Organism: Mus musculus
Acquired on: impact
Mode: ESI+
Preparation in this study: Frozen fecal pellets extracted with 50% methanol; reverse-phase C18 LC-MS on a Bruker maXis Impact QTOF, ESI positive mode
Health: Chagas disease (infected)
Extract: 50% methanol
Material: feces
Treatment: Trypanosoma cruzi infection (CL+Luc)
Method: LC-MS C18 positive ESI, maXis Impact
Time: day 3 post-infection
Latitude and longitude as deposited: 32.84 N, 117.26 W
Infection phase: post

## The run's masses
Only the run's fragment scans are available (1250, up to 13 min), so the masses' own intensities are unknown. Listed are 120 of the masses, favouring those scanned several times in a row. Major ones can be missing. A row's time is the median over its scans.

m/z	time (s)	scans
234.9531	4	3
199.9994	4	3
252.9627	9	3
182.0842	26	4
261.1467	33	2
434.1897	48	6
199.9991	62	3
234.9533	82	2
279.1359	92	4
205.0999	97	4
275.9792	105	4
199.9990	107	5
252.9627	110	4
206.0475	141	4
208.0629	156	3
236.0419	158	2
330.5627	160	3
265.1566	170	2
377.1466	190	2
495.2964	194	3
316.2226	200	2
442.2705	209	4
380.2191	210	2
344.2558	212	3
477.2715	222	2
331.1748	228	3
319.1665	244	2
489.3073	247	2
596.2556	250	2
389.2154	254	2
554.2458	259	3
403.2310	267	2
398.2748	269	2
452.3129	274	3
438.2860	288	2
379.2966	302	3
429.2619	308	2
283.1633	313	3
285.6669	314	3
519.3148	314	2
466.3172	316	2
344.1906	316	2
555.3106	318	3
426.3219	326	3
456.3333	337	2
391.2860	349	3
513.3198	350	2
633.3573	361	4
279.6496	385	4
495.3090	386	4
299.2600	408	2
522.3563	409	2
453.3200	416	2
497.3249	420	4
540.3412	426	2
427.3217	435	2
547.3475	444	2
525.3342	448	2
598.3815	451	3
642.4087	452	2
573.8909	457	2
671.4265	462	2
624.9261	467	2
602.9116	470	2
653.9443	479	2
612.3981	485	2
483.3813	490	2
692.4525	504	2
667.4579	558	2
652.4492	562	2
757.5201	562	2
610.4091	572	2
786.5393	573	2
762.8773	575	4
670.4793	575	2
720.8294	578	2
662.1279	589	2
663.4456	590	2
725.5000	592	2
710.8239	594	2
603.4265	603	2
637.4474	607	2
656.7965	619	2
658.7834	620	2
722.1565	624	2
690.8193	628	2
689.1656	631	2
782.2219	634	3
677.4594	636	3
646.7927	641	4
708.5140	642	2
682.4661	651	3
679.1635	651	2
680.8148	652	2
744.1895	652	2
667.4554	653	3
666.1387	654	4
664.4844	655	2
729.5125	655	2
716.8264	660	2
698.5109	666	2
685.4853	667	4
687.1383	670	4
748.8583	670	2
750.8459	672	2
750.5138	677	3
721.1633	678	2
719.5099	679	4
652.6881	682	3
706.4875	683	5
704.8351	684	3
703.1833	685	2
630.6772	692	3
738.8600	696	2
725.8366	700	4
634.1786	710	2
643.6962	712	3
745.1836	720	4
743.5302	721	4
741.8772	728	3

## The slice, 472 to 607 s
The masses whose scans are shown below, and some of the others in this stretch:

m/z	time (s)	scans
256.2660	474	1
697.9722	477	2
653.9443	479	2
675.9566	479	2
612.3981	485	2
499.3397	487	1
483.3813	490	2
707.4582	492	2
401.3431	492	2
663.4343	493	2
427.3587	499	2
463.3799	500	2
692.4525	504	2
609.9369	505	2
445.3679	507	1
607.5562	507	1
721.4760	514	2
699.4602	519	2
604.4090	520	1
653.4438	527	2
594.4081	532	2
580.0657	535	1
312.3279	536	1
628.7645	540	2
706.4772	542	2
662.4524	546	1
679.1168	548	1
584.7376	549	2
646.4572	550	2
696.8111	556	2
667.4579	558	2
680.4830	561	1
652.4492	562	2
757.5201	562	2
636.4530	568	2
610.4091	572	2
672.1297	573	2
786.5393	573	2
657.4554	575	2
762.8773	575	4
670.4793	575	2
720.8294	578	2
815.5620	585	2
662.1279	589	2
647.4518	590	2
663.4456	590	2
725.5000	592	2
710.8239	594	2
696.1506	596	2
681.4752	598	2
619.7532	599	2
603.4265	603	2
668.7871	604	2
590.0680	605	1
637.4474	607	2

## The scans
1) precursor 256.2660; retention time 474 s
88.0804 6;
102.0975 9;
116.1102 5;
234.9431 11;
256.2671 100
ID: Ion formula probably C16H34NO+. A better scan would help confirm this.

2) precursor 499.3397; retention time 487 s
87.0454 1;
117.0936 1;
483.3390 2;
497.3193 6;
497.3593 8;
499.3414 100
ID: Ion formula probably C29H48NaO5+. A better scan would help confirm this.

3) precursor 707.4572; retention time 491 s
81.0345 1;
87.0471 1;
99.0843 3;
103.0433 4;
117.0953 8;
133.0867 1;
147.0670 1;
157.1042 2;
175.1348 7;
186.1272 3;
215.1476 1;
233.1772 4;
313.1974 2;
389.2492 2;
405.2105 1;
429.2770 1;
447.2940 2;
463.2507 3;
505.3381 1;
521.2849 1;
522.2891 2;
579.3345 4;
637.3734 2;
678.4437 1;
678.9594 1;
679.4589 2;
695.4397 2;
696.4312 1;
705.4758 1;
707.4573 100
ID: Ion formula probably C34H68NaO13+. A better scan would help confirm this.

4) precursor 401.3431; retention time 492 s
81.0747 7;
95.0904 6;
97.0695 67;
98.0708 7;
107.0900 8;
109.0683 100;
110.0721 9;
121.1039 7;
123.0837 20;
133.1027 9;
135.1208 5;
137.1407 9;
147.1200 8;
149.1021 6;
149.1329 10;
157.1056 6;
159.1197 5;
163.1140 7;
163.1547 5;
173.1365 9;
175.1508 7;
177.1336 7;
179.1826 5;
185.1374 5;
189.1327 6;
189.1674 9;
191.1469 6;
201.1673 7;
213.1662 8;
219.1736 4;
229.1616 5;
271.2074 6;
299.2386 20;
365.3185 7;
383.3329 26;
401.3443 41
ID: Ion C27H45O2+, likely [M+H]+ of C27H44O2; structure open. Much of the strong signal is not assigned to this ion.

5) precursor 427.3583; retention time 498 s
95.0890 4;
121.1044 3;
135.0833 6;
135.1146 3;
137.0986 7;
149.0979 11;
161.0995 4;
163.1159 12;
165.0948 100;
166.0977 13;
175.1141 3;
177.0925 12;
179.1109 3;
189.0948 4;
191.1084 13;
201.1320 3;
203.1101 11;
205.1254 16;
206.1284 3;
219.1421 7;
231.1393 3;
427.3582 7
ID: The ion is C29H47O2+. A better scan would help confirm this. Much of the strong signal is not assigned to this ion.

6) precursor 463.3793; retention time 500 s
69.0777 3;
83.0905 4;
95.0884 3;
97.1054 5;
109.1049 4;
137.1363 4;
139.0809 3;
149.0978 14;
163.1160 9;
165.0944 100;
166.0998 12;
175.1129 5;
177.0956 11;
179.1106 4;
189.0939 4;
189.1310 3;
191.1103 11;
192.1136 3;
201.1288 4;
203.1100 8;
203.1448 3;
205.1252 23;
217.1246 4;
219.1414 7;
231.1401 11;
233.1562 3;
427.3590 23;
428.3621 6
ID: Ion C29H51O4+, likely [M+H]+ of C29H50O4; structure open. Much of the strong signal is not assigned to this ion.

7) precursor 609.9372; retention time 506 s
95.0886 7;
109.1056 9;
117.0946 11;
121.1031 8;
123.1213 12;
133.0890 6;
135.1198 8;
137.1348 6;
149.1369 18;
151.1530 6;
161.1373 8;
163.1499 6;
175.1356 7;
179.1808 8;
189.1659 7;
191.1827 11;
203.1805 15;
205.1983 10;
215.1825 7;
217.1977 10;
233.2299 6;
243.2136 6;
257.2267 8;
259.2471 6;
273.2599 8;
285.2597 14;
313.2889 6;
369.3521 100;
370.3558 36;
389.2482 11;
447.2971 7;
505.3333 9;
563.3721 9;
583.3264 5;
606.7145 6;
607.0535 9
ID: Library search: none. Formula: undetermined.

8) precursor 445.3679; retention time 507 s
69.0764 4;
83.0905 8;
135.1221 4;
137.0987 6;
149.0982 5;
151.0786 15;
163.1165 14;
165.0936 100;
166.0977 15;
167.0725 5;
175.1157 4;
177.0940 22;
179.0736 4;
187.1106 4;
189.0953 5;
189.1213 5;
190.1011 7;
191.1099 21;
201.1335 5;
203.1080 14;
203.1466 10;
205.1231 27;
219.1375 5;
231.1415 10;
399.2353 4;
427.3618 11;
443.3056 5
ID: The ion is C29H49O3+. Confidence 0.98. Likely class: Prenol lipids. A better scan would help confirm this.
Fragment ions: 149.0982: C10H13O+; 165.0936: C10H13O2+; 167.0725: C9H11O3+; 203.1080: C13H15O2+; 205.1231: C13H17O2+; 231.1415: C15H19O2+; 427.3618: C29H47O2+
Chance of each structure for C29H48O3 [M+H]+: Cc1c(C)c2c(c(C)c1O)CC(=O)C(C)(CCCC(C)CCCC(C)CCCC(C)C)O2 0.08; Cc1c(C)c2c(c(C)c1O)CCC(C)(CCCC(C)CCCC(C)CCCC1(C)CO1)O2 (in silico) 0.06; Cc1c(C)c2c(c(C)c1O)CCC(C)(CCCC(C)CCCC(C)CCC1OC1(C)C)O2 (in silico) 0.03; something else 0.83

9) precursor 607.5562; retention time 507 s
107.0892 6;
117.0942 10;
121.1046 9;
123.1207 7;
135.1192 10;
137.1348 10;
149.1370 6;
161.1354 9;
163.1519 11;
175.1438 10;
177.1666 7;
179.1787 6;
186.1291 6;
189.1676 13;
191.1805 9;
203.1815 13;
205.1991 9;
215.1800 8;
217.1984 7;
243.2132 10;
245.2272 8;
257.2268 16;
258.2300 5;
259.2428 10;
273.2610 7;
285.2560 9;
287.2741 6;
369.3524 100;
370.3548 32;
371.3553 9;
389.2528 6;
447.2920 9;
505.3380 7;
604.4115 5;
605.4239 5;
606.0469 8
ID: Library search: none. Formula: undetermined.

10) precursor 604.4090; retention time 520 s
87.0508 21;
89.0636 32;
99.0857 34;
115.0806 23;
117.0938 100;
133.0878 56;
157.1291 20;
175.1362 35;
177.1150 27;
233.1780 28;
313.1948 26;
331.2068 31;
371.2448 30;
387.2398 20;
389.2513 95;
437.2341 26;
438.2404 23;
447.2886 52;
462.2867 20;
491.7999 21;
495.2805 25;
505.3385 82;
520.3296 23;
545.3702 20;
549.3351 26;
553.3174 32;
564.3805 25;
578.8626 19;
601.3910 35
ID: Ion formula probably C28H62NO10S+. The call may need more than this one scan.

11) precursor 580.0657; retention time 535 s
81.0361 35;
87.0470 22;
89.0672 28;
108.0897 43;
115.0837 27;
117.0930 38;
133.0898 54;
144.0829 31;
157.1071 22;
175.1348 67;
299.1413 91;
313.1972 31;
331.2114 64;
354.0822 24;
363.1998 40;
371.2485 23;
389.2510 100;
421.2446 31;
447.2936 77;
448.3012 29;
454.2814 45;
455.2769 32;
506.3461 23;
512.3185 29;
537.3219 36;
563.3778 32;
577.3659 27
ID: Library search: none. Formula: undetermined.

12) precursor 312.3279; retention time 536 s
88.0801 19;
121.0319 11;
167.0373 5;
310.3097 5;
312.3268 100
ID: The ion is C20H42NO+. A better scan would help confirm this.

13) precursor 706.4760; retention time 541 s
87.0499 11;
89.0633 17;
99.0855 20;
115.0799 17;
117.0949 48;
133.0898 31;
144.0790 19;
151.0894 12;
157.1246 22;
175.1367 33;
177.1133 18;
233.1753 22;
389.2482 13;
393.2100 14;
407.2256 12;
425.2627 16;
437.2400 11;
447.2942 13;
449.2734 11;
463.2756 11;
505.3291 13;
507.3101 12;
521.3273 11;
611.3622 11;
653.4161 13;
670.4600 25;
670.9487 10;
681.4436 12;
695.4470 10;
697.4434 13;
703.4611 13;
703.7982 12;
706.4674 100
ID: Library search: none. Formula: undetermined. Losses from the precursor: 2 H2O to 670.4600.

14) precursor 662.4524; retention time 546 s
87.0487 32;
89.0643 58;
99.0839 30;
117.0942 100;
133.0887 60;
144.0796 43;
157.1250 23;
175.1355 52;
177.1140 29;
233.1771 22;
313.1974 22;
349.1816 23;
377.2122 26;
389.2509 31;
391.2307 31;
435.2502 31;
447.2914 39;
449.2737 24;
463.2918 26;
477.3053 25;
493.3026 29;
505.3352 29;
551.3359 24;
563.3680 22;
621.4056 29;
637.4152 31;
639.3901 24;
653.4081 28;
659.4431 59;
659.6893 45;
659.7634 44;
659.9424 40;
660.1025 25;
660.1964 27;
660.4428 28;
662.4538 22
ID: Ion formula probably C34H64NO11+. The call may need more than this one scan.

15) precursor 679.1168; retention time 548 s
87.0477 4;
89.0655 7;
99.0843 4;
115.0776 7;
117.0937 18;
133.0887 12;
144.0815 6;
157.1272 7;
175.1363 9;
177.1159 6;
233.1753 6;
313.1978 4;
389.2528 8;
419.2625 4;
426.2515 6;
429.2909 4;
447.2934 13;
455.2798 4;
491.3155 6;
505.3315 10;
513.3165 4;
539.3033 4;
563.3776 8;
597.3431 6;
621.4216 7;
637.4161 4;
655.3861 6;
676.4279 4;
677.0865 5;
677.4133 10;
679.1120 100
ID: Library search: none. Formula: undetermined.

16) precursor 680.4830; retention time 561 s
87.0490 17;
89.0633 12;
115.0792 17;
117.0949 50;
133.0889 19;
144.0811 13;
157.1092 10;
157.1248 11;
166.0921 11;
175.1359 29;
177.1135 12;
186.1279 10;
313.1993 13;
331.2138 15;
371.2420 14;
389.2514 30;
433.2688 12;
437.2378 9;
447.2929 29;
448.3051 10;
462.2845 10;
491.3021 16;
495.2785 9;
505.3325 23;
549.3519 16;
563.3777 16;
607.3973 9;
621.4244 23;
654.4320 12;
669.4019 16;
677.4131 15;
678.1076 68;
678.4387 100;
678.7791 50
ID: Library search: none. Formula: undetermined.

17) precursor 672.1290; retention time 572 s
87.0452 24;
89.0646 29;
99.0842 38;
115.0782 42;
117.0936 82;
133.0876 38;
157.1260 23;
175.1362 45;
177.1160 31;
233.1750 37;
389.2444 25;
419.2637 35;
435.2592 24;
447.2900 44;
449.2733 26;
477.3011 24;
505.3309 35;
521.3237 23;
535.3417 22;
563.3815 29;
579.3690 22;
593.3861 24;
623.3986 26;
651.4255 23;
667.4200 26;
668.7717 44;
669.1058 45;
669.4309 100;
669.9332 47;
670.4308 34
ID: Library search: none. Formula: undetermined.

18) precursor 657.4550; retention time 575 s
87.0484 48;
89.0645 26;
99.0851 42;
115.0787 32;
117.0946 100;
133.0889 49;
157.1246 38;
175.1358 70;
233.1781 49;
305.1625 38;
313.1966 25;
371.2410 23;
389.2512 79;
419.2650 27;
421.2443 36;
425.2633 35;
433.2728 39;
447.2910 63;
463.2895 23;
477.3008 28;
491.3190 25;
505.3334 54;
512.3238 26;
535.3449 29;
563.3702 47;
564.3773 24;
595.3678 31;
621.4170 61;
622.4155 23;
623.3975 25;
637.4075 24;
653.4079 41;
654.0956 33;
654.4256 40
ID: Ion formula probably C34H66NaO10+. The call may need more than this one scan. Much of the strong signal is not assigned to this ion.

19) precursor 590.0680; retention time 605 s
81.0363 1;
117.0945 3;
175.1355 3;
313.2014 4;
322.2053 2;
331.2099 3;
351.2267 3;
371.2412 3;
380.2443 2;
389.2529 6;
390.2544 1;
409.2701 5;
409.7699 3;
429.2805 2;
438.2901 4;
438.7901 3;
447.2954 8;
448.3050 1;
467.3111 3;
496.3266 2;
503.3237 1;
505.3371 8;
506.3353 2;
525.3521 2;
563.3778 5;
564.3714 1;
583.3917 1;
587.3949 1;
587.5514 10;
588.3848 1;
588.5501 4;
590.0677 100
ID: Likely inorganic or metal-containing ion. A better scan would help confirm this. Confidence 0.78.

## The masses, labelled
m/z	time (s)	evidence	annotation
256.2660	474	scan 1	tentatively C16H34NO+
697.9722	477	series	likely an ethoxylated polymer, one of a series with steps of C2H4O
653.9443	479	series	likely an ethoxylated polymer, one of a series with steps of C2H4O
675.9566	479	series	likely an ethoxylated polymer, one of a series with steps of C2H4O
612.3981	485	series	likely an ethoxylated polymer, one of a series with steps of C2H4O
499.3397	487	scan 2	tentatively C29H48NaO5+
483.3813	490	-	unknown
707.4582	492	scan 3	tentatively C34H68NaO13+
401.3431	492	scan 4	probably C27H44O2 [M+H]+ (the spectrum may be mixed)
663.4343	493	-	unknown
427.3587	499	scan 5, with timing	probably [M+H-2H2O]+ of the molecule that gives 463.3799 (C29H50O4)
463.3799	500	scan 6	probably C29H50O4 [M+H]+ (the spectrum may be mixed)
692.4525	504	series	likely an ethoxylated polymer, one of a series with steps of C2H4O
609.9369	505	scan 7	unknown
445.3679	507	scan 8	probably C29H49O3+
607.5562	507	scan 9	unknown
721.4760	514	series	likely an ethoxylated polymer, one of a series with steps of C2H4O
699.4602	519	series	likely an ethoxylated polymer, one of a series with steps of C2H4O
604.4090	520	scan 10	tentatively C28H62NO10S+
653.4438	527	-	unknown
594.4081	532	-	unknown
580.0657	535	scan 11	unknown
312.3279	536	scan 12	probably C20H42NO+
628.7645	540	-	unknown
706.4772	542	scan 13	unknown
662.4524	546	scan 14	tentatively C34H64NO11+
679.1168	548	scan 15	unknown
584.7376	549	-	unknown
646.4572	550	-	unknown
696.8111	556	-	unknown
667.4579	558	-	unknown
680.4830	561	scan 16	unknown
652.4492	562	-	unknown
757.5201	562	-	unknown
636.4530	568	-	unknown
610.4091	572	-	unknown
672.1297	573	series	likely an ethoxylated polymer, one of a series with steps of C2H4O
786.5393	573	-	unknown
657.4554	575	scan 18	tentatively C34H66NaO10+ (the spectrum may be mixed), in a PEG-type series, so probably a contaminant
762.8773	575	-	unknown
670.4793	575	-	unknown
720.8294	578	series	likely an ethoxylated polymer, one of a series with steps of C2H4O
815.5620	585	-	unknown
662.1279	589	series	likely an ethoxylated polymer, one of a series with steps of C2H4O
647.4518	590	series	likely an ethoxylated polymer, one of a series with steps of C2H4O
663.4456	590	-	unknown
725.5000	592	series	likely an ethoxylated polymer, one of a series with steps of C2H4O
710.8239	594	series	likely an ethoxylated polymer, one of a series with steps of C2H4O
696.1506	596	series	likely an ethoxylated polymer, one of a series with steps of C2H4O
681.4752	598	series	likely an ethoxylated polymer, one of a series with steps of C2H4O
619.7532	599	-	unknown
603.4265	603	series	likely an ethoxylated polymer, one of a series with steps of C2H4O
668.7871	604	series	likely an ethoxylated polymer, one of a series with steps of C2H4O
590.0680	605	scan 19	probably an inorganic or metal-containing ion
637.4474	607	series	likely an ethoxylated polymer, one of a series with steps of C2H4O

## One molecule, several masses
- At 500 s, 2 masses probably come from one molecule, C29H50O4: 463.3799 [M+H]+ and 427.3587 [M+H-2H2O]+.